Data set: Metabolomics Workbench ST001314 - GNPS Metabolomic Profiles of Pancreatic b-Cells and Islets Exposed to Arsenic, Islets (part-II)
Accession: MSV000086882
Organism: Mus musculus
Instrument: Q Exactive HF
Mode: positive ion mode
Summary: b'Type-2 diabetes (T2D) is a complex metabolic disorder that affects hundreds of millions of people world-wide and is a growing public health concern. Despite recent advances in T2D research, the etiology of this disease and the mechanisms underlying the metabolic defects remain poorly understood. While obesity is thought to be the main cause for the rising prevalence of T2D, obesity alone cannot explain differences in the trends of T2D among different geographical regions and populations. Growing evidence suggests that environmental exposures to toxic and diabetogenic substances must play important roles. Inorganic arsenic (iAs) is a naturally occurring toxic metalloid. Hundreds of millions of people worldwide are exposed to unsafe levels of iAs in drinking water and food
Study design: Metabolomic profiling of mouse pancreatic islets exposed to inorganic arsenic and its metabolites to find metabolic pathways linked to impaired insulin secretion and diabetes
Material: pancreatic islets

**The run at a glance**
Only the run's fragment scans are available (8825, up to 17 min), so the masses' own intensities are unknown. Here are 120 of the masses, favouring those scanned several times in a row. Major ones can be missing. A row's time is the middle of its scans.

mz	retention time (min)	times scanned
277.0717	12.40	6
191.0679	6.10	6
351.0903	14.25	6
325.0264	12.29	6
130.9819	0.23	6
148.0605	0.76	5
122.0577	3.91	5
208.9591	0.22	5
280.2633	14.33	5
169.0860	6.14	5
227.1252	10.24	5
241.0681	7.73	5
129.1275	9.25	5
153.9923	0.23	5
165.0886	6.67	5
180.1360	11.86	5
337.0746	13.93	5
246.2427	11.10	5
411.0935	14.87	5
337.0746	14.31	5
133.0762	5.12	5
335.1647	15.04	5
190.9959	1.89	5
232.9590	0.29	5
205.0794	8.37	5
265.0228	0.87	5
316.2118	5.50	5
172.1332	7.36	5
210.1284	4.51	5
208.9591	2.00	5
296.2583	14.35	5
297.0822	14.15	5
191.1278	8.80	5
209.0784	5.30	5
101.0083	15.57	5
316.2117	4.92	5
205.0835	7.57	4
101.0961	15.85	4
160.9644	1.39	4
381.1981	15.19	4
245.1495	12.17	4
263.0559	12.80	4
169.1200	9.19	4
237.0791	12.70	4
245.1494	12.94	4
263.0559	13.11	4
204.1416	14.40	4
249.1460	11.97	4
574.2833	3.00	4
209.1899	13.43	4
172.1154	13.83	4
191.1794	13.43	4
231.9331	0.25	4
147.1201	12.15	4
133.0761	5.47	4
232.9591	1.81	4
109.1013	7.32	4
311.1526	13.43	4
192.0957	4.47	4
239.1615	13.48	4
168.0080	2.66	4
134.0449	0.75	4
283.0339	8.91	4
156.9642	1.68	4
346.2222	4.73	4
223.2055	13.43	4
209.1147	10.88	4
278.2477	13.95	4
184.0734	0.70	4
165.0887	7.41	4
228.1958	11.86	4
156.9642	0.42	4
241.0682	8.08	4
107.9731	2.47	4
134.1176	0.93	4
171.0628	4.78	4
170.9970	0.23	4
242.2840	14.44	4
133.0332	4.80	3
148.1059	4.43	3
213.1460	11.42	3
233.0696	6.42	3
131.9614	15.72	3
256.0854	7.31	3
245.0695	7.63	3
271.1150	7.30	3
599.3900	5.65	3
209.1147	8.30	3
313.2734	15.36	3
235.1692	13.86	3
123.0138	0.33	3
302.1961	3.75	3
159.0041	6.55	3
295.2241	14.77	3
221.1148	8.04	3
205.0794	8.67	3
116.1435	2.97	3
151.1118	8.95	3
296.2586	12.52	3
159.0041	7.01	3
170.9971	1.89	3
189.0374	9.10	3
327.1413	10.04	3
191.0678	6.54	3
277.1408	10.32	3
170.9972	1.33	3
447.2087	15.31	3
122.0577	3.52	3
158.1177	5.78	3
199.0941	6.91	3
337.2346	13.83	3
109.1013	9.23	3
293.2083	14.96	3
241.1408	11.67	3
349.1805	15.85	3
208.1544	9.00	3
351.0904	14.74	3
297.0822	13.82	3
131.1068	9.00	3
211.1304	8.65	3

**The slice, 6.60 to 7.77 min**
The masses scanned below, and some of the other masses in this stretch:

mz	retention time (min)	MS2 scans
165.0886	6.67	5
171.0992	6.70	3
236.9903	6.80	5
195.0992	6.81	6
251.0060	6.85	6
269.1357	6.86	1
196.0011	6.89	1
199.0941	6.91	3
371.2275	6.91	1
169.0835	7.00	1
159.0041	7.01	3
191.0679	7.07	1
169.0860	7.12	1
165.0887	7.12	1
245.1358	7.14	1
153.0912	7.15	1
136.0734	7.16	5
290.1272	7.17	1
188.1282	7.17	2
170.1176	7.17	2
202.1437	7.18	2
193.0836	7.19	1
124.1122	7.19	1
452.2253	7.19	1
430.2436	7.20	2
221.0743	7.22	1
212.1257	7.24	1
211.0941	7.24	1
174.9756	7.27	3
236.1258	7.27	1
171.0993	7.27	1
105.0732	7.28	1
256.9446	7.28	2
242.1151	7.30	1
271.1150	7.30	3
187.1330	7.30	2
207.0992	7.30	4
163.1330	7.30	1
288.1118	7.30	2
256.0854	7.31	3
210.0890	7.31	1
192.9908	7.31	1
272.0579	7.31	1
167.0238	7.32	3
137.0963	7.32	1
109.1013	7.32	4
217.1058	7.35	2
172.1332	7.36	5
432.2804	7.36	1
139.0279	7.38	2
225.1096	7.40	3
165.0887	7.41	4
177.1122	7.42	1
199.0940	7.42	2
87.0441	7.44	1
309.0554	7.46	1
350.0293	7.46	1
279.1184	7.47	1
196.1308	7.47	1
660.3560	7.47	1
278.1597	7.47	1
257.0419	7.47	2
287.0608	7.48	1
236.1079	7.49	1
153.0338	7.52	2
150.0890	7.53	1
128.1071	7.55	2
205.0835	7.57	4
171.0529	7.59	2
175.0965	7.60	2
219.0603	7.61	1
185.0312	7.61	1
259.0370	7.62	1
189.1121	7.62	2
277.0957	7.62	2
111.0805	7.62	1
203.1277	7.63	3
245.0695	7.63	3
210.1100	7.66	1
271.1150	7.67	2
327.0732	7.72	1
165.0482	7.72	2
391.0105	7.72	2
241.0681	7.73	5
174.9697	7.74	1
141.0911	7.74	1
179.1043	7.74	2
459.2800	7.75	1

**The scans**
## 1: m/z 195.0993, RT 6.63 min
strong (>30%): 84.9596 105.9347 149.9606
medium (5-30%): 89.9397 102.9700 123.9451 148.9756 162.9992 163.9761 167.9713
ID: Likely inorganic or metal-containing ion. (p = 0.80)

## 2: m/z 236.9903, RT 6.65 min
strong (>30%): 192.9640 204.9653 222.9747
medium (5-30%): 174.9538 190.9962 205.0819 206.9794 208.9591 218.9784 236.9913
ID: Likely inorganic or metal-containing ion. (p = 0.80)

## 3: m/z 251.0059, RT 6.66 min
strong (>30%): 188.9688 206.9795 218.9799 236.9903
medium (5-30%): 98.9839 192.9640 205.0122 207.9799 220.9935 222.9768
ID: Likely inorganic or metal-containing ion. (p = 0.80)

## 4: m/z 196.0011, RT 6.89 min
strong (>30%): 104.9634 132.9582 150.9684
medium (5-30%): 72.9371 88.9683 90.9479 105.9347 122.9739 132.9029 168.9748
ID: Likely inorganic or metal-containing ion. (p = 0.80)

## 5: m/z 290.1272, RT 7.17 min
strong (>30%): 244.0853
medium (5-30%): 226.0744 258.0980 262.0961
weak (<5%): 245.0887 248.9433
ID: Losses from the precursor: C2H4 to 262.0961, C2H6O to 244.0853.

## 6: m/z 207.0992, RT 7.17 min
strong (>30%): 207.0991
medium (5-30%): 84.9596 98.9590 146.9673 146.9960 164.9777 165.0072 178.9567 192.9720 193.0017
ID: The ion is C10H16NaO3+. This ion alone may not settle the call.

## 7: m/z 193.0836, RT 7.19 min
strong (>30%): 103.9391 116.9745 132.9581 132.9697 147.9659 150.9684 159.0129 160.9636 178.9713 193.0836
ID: Ion formula probably C9H14NaO3+. This ion alone may not settle the call. Some main peaks are unassigned, so the spectrum may be mixed.

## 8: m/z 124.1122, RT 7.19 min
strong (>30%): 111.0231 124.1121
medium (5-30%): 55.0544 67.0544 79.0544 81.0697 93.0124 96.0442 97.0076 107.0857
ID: The ion is C8H14N+. Possibly formed in the source.

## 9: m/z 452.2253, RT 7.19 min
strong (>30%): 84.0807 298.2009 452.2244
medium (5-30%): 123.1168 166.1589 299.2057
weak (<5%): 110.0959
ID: Tentatively COC(=O)CCC(=O)OCCN1C(C)(C)CC(OC(=O)CCC(=O)OC)CC1(C)C (C21H35NO8, [M+Na]+). (p = 0.52).
Assigned peaks:
452.2244 C21H35NNaO8+ (precursor)
298.2009 C16H28NO4+
166.1589 C11H20N+
123.1168 C9H15+
110.0959 C7H12N+
84.0807 C5H10N+
Structure candidates for C21H35NO8 [M+Na]+, most likely first:
COC(=O)CCC(=O)OCCN1C(C)(C)CC(OC(=O)CCC(=O)OC)CC1(C)C 52%
none of these 48%

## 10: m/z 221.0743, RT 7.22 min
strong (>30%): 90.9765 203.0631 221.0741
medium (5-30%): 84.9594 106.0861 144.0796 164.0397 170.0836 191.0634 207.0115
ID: The ion is C11H13N2OS+. A better scan would help confirm this.

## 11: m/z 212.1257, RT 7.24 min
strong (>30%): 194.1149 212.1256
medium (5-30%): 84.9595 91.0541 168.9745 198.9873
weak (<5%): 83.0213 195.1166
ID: Losses from the precursor: H2O to 194.1149. Tentative formulas, best first: C9H19NNaO3+ 0.25.

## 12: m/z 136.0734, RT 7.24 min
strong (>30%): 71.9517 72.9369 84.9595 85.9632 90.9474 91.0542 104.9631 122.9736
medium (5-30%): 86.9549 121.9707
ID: Likely inorganic or metal-containing ion. (p = 0.80)

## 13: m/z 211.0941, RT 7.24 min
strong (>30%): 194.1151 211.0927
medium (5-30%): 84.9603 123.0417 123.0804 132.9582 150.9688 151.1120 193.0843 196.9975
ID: Ion formula probably C9H16NaO4+. The call may need more than this one scan. Some main peaks are unassigned, so the spectrum may be mixed.

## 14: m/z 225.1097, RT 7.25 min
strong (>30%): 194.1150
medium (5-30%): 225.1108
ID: The ion is C10H18NaO4+. A better scan would help confirm this. Some main peaks are unassigned, so the spectrum may be mixed.

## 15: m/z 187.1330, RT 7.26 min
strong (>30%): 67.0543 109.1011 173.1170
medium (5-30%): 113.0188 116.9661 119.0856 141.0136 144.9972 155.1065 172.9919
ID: C10H19O3+; most likely C10H18O3 as [M+H]+. No structure assigned. (p = 0.87).
Assigned peaks:
173.1170 C9H17O3+ loss of CH2
155.1065 C9H15O2+ loss of CH4O
119.0856 C9H11+
109.1011 C8H13+ loss of C2H6O3
67.0543 C5H7+
Structure candidates for C10H18O3 [M+H]+, most likely first:
Methyl 9-oxononanoate, COC(=O)CCCCCCCC=O 11%
methyl 8-oxononanoate, COC(=O)CCCCCCC(C)=O 5%
none of these 84%

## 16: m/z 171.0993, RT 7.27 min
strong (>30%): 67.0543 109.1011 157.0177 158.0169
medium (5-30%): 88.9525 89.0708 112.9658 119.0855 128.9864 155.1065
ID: Unassigned.

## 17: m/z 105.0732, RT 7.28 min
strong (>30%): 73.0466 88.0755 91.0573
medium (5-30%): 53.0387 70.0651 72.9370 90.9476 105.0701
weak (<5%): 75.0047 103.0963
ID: Losses from the precursor: CH4O to 73.0466.

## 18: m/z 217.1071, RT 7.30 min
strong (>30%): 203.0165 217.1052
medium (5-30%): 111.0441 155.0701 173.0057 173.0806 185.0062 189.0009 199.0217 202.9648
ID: Unassigned.

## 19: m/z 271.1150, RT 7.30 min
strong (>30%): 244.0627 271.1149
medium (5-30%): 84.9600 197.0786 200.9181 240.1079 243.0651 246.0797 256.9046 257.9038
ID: Ion formula probably C11H20NaO6+. The call may need more than this one scan. Some main peaks are unassigned, so the spectrum may be mixed.

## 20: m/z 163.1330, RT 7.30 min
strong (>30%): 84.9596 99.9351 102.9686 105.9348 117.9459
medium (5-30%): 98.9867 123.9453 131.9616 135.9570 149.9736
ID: Likely inorganic or metal-containing ion. (p = 0.80)

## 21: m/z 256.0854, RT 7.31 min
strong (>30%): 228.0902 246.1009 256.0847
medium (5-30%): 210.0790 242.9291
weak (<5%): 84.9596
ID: Losses from the precursor: CO to 228.0902, CH2O2 to 210.0790.

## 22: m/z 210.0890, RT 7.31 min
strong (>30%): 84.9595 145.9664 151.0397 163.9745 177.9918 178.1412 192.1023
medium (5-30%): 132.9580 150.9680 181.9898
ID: The ion is C9H17KNO2+. This ion alone may not settle the call. Some main peaks are unassigned, so the spectrum may be mixed.

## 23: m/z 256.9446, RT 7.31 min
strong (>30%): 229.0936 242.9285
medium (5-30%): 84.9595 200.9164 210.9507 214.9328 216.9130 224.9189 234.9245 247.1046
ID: Likely inorganic or metal-containing ion. (p = 0.80)

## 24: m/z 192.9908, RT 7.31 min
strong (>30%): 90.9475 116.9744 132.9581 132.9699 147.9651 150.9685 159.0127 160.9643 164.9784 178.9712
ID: Likely inorganic or metal-containing ion. (p = 0.80)

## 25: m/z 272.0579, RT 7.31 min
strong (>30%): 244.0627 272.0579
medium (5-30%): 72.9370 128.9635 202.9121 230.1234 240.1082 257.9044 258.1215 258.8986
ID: Likely iron adduct ion: FeC10H18NO4+. (p = 0.57)

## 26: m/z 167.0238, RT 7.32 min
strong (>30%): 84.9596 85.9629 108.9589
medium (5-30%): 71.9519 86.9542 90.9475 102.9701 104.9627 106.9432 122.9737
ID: Likely inorganic or metal-containing ion. (p = 0.80)

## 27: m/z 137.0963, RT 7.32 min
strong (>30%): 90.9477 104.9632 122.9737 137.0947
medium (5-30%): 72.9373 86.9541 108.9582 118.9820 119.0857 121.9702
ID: Ion formula probably C9H13O+. The call may need more than this one scan.

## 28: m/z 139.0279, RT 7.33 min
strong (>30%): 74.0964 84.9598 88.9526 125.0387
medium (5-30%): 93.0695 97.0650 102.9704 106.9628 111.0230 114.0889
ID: Unassigned.

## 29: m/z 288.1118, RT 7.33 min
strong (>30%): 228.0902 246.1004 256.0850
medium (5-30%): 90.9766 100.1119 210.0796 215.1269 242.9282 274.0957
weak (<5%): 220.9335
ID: Losses from the precursor: CH4O to 256.0850, C2H2O to 246.1004, C2H4O2 to 228.0902.

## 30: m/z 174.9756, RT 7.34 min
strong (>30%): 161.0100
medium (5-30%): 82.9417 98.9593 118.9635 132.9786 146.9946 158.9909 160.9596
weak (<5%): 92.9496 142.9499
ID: Likely inorganic or metal-containing ion. (p = 0.80)

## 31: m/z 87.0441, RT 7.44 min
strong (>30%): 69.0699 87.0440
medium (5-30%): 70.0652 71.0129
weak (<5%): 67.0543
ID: Ion formula probably C4H7O2+. This ion alone may not settle the call.

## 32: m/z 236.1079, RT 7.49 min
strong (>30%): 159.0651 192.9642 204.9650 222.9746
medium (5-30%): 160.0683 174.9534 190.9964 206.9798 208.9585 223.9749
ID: Unassigned.

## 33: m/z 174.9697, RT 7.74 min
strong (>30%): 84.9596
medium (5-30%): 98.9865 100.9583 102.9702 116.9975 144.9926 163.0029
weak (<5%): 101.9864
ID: Likely inorganic or metal-containing ion. (p = 0.80)

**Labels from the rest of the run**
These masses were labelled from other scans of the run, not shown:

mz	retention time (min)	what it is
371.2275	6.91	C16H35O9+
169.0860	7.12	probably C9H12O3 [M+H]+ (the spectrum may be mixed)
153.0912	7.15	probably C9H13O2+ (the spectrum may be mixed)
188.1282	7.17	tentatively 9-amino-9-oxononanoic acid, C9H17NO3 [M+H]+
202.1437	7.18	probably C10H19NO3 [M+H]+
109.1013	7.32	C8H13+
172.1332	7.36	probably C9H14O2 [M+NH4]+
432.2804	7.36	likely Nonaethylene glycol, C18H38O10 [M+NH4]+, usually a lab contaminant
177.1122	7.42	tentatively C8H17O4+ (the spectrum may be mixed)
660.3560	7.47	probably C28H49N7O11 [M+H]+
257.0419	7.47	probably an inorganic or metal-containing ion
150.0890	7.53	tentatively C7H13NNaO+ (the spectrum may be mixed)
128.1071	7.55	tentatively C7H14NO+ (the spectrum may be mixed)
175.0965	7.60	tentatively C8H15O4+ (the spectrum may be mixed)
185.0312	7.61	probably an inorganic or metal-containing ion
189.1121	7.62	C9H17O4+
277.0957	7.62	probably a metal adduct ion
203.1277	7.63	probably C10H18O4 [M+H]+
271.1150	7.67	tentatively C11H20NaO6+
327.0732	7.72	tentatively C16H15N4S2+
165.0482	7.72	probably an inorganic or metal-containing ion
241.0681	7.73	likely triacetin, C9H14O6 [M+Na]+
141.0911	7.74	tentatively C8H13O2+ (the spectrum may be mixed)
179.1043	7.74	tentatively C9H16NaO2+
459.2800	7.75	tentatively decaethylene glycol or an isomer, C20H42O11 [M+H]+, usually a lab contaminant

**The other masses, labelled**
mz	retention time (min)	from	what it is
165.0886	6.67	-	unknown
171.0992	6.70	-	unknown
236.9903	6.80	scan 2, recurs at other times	probably an inorganic or metal-containing ion (perhaps background, or a peak's tail)
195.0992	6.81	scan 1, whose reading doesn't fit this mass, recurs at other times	unknown (perhaps background, or a peak's tail)
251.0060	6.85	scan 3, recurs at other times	probably an inorganic or metal-containing ion (perhaps background, or a peak's tail)
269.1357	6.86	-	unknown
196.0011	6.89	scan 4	probably an inorganic or metal-containing ion
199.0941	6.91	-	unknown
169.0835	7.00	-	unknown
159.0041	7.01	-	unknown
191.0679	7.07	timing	probably [M+Na]+ of the molecule that gives 169.0860 (C9H12O3)
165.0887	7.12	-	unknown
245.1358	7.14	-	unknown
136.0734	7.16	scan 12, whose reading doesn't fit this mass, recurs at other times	unknown (perhaps background, or a peak's tail)
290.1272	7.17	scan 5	unknown
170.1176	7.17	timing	probably [M+H-H2O]+ of the molecule that gives 188.1282 (tentatively 9-amino-9-oxononanoic acid)
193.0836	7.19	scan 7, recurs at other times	tentatively C9H14NaO3+ (the spectrum may be mixed) (perhaps background, or a peak's tail)
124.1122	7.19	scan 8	probably C8H14N+
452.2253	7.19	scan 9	tentatively COC(=O)CCC(=O)OCCN1C(C)(C)CC(OC(=O)CCC(=O)OC)CC1(C)C, C21H35NO8 [M+Na]+, usually a lab contaminant
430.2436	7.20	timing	probably [M+H]+ of the molecule that gives 452.2253 (C21H35NO8), usually a lab contaminant
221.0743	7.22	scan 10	probably C11H13N2OS+
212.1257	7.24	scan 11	unknown
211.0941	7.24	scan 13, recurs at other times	tentatively C9H16NaO4+ (the spectrum may be mixed) (perhaps background, or a peak's tail)
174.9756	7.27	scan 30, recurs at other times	probably an inorganic or metal-containing ion (perhaps background, or a peak's tail)
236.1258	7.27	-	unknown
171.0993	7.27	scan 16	unknown
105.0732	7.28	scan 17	unknown
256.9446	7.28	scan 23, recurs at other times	probably an inorganic or metal-containing ion (perhaps background, or a peak's tail)
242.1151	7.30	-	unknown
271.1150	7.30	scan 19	tentatively C11H20NaO6+ (the spectrum may be mixed)
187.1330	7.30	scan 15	probably C10H18O3 [M+H]+
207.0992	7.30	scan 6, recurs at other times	probably C10H16NaO3+ (perhaps background, or a peak's tail)
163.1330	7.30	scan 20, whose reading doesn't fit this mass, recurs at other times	unknown (perhaps background, or a peak's tail)
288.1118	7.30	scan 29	unknown
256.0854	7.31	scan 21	unknown
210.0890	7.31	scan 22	probably C9H17KNO2+ (the spectrum may be mixed)
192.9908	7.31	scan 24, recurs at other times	probably an inorganic or metal-containing ion (perhaps background, or a peak's tail)
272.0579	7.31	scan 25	probably an iron adduct ion
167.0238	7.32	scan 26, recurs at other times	probably an inorganic or metal-containing ion (perhaps background, or a peak's tail)
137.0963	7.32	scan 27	tentatively C9H13O+
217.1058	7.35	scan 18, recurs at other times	unknown (perhaps background, or a peak's tail)
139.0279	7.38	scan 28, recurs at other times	unknown (perhaps background, or a peak's tail)
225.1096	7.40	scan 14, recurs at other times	probably C10H18NaO4+ (the spectrum may be mixed) (perhaps background, or a peak's tail)
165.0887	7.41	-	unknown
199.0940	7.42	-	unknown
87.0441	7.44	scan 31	tentatively C4H7O2+
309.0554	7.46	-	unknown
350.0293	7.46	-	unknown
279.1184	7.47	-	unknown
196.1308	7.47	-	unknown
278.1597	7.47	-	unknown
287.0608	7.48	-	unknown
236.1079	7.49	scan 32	unknown
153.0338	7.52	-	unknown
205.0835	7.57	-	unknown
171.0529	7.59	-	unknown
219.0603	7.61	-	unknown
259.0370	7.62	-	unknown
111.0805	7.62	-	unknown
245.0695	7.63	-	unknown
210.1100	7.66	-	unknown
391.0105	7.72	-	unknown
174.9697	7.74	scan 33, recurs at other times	probably an inorganic or metal-containing ion (perhaps background, or a peak's tail)

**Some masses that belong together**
- At 7.12 min, 2 masses probably come from one molecule, C9H12O3: 169.0860 [M+H]+ and 191.0679 [M+Na]+.
- At 7.17 min, 2 masses probably come from one molecule, tentatively 9-amino-9-oxononanoic acid (C9H17NO3): 188.1282 [M+H]+ and 170.1176 [M+H-H2O]+.
- At 7.19 min, 2 masses probably come from one molecule, tentatively COC(=O)CCC(=O)OCCN1C(C)(C)CC(OC(=O)CCC(=O)OC)CC1(C)C (C21H35NO8), usually a lab contaminant: 452.2253 [M+Na]+ and 430.2436 [M+H]+.